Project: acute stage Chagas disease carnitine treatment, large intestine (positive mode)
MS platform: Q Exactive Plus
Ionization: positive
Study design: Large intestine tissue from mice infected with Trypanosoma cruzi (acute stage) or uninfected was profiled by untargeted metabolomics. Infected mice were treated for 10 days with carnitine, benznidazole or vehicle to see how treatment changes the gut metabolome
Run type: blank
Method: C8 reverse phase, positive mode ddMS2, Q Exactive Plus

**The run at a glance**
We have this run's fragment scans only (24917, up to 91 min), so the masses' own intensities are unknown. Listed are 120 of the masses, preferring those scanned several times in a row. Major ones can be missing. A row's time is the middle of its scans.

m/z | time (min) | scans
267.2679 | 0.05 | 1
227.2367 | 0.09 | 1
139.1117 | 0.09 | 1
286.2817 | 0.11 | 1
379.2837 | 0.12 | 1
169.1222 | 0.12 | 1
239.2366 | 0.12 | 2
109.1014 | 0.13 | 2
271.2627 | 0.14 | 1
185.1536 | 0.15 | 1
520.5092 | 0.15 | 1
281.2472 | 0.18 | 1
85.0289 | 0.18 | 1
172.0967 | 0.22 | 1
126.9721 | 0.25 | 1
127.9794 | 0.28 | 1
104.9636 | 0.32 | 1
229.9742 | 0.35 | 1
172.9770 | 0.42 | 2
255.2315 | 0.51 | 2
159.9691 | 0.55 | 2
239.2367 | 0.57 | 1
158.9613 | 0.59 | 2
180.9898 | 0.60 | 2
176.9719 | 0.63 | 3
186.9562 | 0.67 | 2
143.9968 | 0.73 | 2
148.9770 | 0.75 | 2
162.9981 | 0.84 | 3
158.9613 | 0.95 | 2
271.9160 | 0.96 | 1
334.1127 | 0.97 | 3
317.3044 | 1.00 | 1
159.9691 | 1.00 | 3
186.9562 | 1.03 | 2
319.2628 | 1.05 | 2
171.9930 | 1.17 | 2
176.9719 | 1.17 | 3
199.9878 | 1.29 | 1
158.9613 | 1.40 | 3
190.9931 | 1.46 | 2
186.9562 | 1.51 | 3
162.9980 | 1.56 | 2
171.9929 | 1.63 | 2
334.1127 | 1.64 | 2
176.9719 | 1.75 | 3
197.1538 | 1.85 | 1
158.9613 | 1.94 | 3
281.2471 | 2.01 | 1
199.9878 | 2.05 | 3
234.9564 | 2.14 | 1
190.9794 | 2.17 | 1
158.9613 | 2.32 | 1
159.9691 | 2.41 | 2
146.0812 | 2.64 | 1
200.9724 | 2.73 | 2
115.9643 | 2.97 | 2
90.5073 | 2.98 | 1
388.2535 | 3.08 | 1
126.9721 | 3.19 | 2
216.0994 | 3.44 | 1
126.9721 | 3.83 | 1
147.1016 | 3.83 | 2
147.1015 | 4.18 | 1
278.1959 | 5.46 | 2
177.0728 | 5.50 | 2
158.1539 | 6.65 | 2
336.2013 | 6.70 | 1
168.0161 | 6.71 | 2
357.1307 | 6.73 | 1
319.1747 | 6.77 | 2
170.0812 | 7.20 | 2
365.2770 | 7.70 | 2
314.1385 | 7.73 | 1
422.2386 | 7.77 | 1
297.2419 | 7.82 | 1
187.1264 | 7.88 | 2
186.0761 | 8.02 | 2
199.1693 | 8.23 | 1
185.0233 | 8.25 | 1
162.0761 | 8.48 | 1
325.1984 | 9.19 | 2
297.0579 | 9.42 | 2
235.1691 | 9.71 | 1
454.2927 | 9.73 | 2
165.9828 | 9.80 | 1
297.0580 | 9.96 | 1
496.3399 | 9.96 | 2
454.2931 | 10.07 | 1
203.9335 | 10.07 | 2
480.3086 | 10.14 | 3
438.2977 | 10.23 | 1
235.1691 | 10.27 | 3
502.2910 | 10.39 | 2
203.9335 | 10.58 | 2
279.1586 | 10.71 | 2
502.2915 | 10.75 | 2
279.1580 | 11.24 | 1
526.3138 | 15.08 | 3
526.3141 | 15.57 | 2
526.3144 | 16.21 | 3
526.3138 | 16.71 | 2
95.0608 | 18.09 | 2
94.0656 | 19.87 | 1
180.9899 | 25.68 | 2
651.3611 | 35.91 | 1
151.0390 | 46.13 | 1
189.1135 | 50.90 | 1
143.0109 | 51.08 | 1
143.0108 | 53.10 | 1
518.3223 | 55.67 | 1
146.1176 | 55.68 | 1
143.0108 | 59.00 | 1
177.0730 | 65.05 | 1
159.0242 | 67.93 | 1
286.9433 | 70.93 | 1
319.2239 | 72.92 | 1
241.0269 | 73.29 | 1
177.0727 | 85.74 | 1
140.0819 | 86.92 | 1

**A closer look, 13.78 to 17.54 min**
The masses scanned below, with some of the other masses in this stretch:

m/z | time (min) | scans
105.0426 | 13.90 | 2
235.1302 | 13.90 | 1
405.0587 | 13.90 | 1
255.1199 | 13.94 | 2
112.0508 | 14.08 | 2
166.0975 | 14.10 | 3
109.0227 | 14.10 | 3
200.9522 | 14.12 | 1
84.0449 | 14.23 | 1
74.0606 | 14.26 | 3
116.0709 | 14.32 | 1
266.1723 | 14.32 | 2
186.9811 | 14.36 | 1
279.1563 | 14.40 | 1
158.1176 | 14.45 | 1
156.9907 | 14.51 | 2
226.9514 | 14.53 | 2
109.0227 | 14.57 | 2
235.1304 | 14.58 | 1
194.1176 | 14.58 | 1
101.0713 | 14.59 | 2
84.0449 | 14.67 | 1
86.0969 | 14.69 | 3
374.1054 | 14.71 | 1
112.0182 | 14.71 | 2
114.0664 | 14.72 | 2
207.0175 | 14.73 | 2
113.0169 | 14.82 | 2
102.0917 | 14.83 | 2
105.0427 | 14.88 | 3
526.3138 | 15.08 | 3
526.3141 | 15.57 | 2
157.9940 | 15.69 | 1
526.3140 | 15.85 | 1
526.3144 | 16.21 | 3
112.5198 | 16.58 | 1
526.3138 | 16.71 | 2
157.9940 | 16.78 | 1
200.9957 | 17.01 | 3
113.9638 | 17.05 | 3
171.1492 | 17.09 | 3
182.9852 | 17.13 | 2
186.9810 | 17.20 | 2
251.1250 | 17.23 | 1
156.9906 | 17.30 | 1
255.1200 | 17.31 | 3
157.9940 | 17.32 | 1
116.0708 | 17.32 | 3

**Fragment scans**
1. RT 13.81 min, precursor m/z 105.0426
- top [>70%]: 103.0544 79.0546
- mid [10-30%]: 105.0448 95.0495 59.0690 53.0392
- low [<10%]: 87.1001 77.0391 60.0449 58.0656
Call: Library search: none. Formula: undetermined.

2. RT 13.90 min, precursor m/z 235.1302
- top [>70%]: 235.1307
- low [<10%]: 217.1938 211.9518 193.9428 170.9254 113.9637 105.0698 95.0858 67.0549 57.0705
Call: Best ion formula, uncertain: C12H20NaO3+. This spectrum alone may not be enough to confirm it.
Chance of each structure for C12H20O3 [M+Na]+: Dihydrojasmonic Acid, CCCCCC1C(=O)CCC1CC(=O)O (0.21) | none of these (0.79)

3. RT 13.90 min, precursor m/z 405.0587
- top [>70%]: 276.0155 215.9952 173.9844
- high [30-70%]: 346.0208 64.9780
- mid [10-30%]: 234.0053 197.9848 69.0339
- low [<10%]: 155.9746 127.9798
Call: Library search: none. Formula: undetermined. Precursor loses C5H7NO3 to 276.0155. Low-mass fragments fit 69.0339 C4H5O+.

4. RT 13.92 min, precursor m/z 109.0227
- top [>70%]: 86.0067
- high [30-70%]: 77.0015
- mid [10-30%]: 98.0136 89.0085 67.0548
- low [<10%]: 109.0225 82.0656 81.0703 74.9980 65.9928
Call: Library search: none. Formula: undetermined.

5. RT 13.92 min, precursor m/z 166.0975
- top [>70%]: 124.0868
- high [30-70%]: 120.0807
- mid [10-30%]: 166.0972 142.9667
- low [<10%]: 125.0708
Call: Fragment formulas: 125.0708 C6H9N2O+, 124.0868 C6H10N3+. Ion C8H12N3O+, likely [M+H]+ of C8H11N3O; structure open.

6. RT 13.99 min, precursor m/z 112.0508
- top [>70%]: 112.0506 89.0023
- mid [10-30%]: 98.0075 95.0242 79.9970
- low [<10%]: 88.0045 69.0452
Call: Peaks explained: 95.0242 C4H3N2O+, 69.0452 C3H5N2+. Best ion formula, uncertain: C4H6N3O+. Some main peaks are unassigned, so the spectrum may be mixed.

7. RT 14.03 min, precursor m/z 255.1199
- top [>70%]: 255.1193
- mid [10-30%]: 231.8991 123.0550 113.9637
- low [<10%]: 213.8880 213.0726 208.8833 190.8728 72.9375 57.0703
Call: Best ion formula, uncertain: C11H20NaO5+. This spectrum alone may not be enough to confirm it.

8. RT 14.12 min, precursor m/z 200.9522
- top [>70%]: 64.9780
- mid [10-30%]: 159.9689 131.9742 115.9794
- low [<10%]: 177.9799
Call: Likely inorganic or metal-containing ion.

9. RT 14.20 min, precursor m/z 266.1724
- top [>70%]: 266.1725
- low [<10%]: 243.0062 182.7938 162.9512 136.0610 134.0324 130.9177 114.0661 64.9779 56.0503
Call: Ion formula C13H25NNaO3+; adduct and structure open. Another ion of the same compound would help confirm this.

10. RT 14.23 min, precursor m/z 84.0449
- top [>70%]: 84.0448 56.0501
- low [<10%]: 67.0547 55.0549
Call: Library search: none. Formula: undetermined. Precursor loses CO to 56.0501.

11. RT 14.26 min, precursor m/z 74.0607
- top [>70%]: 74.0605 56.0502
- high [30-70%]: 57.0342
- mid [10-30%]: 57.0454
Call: Fragment formulas: 57.0342 C3H5O+, 56.0502 C3H6N+. Best ion formula, uncertain: C3H8NO+.
Chance of each structure for C3H7NO [M+H]+: 2-aminoprop-2-en-1-ol, C=C(N)CO (0.15) | N-Methylacetamide, CNC(C)=O (0.11) | Propanamide, CCC(N)=O (0.09) | 3-aminoprop-2-en-1-ol, NC=CCO (0.08) | Aminoacetone, CC(=O)CN (0.07) | none of these (0.50)

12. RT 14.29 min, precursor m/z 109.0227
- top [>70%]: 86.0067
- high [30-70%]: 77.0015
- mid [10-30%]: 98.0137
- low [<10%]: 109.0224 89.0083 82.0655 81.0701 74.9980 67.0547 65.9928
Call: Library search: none. Formula: undetermined.

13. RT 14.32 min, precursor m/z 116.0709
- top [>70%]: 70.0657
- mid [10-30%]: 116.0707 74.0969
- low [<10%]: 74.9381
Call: Likely Proline, O=C(O)C1CCCN1 or a close isomer (C5H9NO2, [M+H]+). Likely class: Carboxylic acids and derivatives.
Chance of each structure for C5H9NO2 [M+H]+: Proline, O=C(O)C1CCCN1 (0.40) | 2-(prop-1-enylamino)acetic acid, CC=CNCC(=O)O (0.03) | none of these (0.57)

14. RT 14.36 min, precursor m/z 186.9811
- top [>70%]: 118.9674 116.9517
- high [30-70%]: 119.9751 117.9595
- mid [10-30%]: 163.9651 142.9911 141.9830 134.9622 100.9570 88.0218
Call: Likely inorganic or metal-containing ion.

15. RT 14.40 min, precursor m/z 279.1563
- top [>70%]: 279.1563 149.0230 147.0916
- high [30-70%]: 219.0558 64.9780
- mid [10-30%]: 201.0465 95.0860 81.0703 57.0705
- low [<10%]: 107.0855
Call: Best ion formula, uncertain: C14H24NaO4+. This spectrum alone may not be enough to confirm it.

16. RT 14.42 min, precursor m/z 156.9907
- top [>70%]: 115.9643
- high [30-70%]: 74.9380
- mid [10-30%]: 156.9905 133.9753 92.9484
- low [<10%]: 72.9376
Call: Likely inorganic or metal-containing ion.

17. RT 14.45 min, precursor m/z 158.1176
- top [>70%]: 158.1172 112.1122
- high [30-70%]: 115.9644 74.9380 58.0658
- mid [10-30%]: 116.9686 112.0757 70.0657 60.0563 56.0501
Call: Fragments: 112.1122 C7H14N+, 112.0757 C6H10NO+, 70.0657 C4H8N+, 58.0658 C3H8N+, 56.0501 C3H6N+. Ion C8H16NO2+, likely [M+H]+ of C8H15NO2; structure open.

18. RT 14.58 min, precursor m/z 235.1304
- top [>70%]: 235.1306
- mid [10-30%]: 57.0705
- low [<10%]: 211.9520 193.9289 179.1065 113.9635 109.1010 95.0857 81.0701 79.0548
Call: Best ion formula, uncertain: C12H20NaO3+. This spectrum alone may not be enough to confirm it.
Chance of each structure for C12H20O3 [M+Na]+: Dihydrojasmonic Acid, CCCCCC1C(=O)CCC1CC(=O)O (0.21) | none of these (0.79)

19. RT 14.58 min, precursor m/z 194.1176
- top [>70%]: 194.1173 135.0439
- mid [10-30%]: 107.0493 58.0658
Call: Fragment formulas: 135.0439 C8H7O2+, 107.0493 C7H7O+, 58.0658 C3H8N+. Tentatively (4-carboxyphenyl)methyl-trimethylazanium, C[N+](C)(C)Cc1ccc(C(=O)O)cc1 (C11H16NO2, [M]+).
Chance of each structure for C11H16NO2 [M]+: (4-carboxyphenyl)methyl-trimethylazanium, C[N+](C)(C)Cc1ccc(C(=O)O)cc1 (0.58) | (3-carboxyphenyl)methyl-trimethylazanium, C[N+](C)(C)Cc1cccc(C(=O)O)c1 (0.06) | none of these (0.36)

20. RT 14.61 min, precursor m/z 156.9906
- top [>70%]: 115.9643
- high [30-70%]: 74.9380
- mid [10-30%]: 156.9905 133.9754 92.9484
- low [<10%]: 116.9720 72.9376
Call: Likely inorganic or metal-containing ion.

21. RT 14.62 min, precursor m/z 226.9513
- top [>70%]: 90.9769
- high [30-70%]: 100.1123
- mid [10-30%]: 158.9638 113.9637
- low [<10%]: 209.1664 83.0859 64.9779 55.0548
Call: Likely salt cluster ion.

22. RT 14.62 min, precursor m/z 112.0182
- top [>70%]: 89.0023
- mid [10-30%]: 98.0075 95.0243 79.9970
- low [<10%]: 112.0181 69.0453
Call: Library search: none. Formula: undetermined.

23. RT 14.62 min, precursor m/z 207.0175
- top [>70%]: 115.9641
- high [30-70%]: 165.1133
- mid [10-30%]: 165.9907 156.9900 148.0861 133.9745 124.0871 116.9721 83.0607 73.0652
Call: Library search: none. Formula: undetermined. Low-mass fragments fit 83.0607 C4H7N2+.

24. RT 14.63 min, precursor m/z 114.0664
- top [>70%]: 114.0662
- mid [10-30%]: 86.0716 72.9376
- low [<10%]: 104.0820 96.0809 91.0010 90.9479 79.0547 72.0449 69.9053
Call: Peaks explained: 86.0716 C3H8N3+, 72.0449 C3H6NO+. Likely Creatinine, CN1CC(=O)NC1=N (C4H7N3O, [M+H]+).

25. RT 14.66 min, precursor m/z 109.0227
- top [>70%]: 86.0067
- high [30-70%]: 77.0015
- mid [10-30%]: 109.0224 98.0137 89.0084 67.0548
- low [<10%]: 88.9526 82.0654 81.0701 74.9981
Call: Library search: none. Formula: undetermined.

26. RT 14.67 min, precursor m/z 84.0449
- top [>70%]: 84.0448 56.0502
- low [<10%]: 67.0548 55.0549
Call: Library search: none. Formula: undetermined. Precursor loses CO to 56.0502.

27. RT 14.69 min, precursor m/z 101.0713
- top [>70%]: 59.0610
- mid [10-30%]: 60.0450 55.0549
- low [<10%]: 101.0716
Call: Assigned product ions: 60.0450 C2H6NO+, 59.0610 C2H7N2+. Ion C4H9N2O+, likely [M+H]+ of C4H8N2O; structure open.

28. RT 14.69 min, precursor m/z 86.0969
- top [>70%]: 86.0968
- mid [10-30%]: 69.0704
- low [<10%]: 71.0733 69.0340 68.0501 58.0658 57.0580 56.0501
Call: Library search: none. Formula: undetermined. Precursor loses NH3 to 69.0704, C2H4 to 58.0658. Low-mass fragments fit 69.0704 C5H9+.

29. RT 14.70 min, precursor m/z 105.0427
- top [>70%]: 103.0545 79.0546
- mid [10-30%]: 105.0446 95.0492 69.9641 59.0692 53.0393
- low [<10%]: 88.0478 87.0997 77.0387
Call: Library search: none. Formula: undetermined.

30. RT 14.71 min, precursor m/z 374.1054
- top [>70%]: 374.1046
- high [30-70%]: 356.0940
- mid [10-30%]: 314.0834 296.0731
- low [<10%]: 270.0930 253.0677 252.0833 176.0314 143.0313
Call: Fragments: 252.0833 C10H15NNaO5+, 143.0313 C4H8NaO4+. Ion C13H21NNaO10+, likely [M+Na]+ of C13H21NO10; structure open.

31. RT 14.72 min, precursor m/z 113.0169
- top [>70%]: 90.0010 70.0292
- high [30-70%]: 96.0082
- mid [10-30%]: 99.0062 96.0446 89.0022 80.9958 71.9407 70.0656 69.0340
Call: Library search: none. Formula: undetermined.

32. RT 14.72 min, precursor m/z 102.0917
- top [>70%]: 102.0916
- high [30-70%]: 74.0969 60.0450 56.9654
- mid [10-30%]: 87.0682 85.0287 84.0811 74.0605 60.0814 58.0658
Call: Assigned product ions: 74.0969 C4H12N+, 60.0450 C2H6NO+. Best ion formula, uncertain: C5H12NO+.

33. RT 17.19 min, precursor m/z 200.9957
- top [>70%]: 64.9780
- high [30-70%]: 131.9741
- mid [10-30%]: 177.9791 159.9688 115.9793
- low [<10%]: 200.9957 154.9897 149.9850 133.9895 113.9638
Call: Likely inorganic or metal-containing ion.

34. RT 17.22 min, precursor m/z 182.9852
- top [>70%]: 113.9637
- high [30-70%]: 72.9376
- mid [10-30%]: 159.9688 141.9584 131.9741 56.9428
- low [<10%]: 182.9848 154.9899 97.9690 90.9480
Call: Likely inorganic or metal-containing ion.

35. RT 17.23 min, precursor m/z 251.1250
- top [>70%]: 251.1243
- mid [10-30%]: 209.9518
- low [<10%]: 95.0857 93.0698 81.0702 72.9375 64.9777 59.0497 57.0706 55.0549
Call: Best ion formula, uncertain: C12H20NaO4+. This spectrum alone may not be enough to confirm it.

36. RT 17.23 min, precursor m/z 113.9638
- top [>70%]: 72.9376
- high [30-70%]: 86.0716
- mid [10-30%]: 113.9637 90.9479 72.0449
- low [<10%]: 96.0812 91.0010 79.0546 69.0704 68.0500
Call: Likely iron adduct ion: FeC2H4NO+.

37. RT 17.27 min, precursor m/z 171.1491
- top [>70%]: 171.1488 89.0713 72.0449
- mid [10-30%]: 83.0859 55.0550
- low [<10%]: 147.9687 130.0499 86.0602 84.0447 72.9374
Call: Assigned product ions: 89.0713 C3H9N2O+, 83.0859 C6H11+, 72.0449 C3H6NO+, 55.0550 C4H7+. Tentatively 3-Cyclohexyl-1,1-dimethylurea, CN(C)C(=O)NC1CCCCC1 (C9H18N2O, [M+H]+).
Chance of each structure for C9H18N2O [M+H]+: 3-Cyclohexyl-1,1-dimethylurea, CN(C)C(=O)NC1CCCCC1 (0.55) | none of these (0.45)

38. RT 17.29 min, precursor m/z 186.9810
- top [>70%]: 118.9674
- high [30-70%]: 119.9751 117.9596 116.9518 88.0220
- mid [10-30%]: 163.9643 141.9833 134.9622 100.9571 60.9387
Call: Likely inorganic or metal-containing ion.

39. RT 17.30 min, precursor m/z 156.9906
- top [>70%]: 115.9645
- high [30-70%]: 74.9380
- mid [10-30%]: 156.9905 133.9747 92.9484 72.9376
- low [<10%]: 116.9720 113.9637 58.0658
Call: Likely inorganic or metal-containing ion.

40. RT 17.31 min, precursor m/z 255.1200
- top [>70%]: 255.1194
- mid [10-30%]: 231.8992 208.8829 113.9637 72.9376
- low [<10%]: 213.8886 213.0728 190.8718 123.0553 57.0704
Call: Best ion formula, uncertain: C11H20NaO5+. This spectrum alone may not be enough to confirm it.

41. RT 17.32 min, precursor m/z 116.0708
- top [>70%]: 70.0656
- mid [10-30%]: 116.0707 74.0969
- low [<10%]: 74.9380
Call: Likely Proline, O=C(O)C1CCCN1 or a close isomer (C5H9NO2, [M+H]+). Likely class: Carboxylic acids and derivatives.
Chance of each structure for C5H9NO2 [M+H]+: Proline, O=C(O)C1CCCN1 (0.40) | 2-(prop-1-enylamino)acetic acid, CC=CNCC(=O)O (0.03) | none of these (0.57)

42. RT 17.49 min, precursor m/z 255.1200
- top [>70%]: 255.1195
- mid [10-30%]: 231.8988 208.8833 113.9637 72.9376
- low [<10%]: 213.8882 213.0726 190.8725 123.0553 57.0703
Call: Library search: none. Formula: undetermined. Precursor loses C3H6 to 213.0726. Low-mass fragments fit 123.0553 C6H7N2O+, 57.0703 C4H9+.

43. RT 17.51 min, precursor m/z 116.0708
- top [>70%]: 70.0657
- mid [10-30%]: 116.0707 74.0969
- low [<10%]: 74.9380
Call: Likely Proline, O=C(O)C1CCCN1 or a close isomer (C5H9NO2, [M+H]+). Likely class: Carboxylic acids and derivatives.
Chance of each structure for C5H9NO2 [M+H]+: Proline, O=C(O)C1CCCN1 (0.40) | 2-(prop-1-enylamino)acetic acid, CC=CNCC(=O)O (0.03) | none of these (0.57)

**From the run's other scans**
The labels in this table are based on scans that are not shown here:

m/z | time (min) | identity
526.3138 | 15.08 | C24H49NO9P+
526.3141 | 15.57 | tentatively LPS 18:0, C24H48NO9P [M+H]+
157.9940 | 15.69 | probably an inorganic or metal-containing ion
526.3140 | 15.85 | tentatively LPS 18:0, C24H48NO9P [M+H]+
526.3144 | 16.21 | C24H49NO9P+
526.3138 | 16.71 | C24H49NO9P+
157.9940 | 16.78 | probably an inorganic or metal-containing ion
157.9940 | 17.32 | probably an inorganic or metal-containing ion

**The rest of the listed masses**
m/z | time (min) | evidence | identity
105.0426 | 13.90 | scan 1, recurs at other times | no label (perhaps background, or a peak's tail)
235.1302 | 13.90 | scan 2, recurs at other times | tentatively C12H20NaO3+ (perhaps background, or a peak's tail)
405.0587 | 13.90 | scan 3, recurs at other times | no label (perhaps background, or a peak's tail)
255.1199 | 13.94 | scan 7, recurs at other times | tentatively C11H20NaO5+ (perhaps background, or a peak's tail)
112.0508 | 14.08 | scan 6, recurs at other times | tentatively C4H6N3O+ (the spectrum may be mixed) (perhaps background, or a peak's tail)
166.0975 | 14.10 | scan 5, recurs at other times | probably C8H11N3O [M+H]+ (perhaps background, or a peak's tail)
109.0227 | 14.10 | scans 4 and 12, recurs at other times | no label (perhaps background, or a peak's tail)
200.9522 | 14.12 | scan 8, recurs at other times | probably an inorganic or metal-containing ion (perhaps background, or a peak's tail)
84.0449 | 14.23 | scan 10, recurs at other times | no label (perhaps background, or a peak's tail)
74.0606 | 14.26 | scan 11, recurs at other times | tentatively C3H8NO+ (perhaps background, or a peak's tail)
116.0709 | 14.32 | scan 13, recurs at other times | likely Proline or an isomer, C5H9NO2 [M+H]+ (perhaps background, or a peak's tail)
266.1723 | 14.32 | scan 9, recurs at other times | probably C13H25NNaO3+ (perhaps background, or a peak's tail)
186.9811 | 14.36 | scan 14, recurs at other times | probably an inorganic or metal-containing ion (perhaps background, or a peak's tail)
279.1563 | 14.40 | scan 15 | tentatively C14H24NaO4+
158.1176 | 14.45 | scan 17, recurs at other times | probably C8H15NO2 [M+H]+ (perhaps background, or a peak's tail)
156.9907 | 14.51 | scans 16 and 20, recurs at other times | probably an inorganic or metal-containing ion (perhaps background, or a peak's tail)
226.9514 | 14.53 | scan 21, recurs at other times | probably a salt cluster ion (perhaps background, or a peak's tail)
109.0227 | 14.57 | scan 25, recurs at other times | no label (perhaps background, or a peak's tail)
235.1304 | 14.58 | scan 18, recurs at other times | tentatively C12H20NaO3+ (perhaps background, or a peak's tail)
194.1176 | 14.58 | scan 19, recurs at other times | tentatively (4-carboxyphenyl)methyl-trimethylazanium, C11H16NO2 [M]+, usually a lab contaminant (perhaps background, or a peak's tail)
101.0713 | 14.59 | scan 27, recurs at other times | probably C4H8N2O [M+H]+ (perhaps background, or a peak's tail)
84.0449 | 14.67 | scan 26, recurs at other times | no label (perhaps background, or a peak's tail)
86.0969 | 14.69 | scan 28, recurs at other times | no label (perhaps background, or a peak's tail)
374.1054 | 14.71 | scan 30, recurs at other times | probably C13H21NO10 [M+Na]+ (perhaps background, or a peak's tail)
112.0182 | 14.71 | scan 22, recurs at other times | no label (perhaps background, or a peak's tail)
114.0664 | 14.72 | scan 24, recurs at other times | likely Creatinine, C4H7N3O [M+H]+ (perhaps background, or a peak's tail)
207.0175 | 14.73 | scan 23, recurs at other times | no label (perhaps background, or a peak's tail)
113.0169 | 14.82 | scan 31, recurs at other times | no label (perhaps background, or a peak's tail)
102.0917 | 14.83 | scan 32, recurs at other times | tentatively C5H12NO+ (perhaps background, or a peak's tail)
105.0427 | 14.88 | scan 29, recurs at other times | no label (perhaps background, or a peak's tail)
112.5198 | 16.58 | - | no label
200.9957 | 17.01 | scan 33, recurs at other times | probably an inorganic or metal-containing ion (perhaps background, or a peak's tail)
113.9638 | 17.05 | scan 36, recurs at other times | probably an iron adduct ion (perhaps background, or a peak's tail)
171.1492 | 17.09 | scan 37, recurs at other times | tentatively 3-Cyclohexyl-1,1-dimethylurea, C9H18N2O [M+H]+ (perhaps background, or a peak's tail)
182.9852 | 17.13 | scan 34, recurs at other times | probably an inorganic or metal-containing ion (perhaps background, or a peak's tail)
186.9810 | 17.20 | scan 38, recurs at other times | probably an inorganic or metal-containing ion (perhaps background, or a peak's tail)
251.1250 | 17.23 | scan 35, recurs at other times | tentatively C12H20NaO4+ (perhaps background, or a peak's tail)
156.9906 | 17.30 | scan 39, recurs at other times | probably an inorganic or metal-containing ion (perhaps background, or a peak's tail)
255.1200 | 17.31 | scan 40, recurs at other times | tentatively C11H20NaO5+ (perhaps background, or a peak's tail)
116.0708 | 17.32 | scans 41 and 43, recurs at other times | likely Proline or an isomer, C5H9NO2 [M+H]+ (perhaps background, or a peak's tail)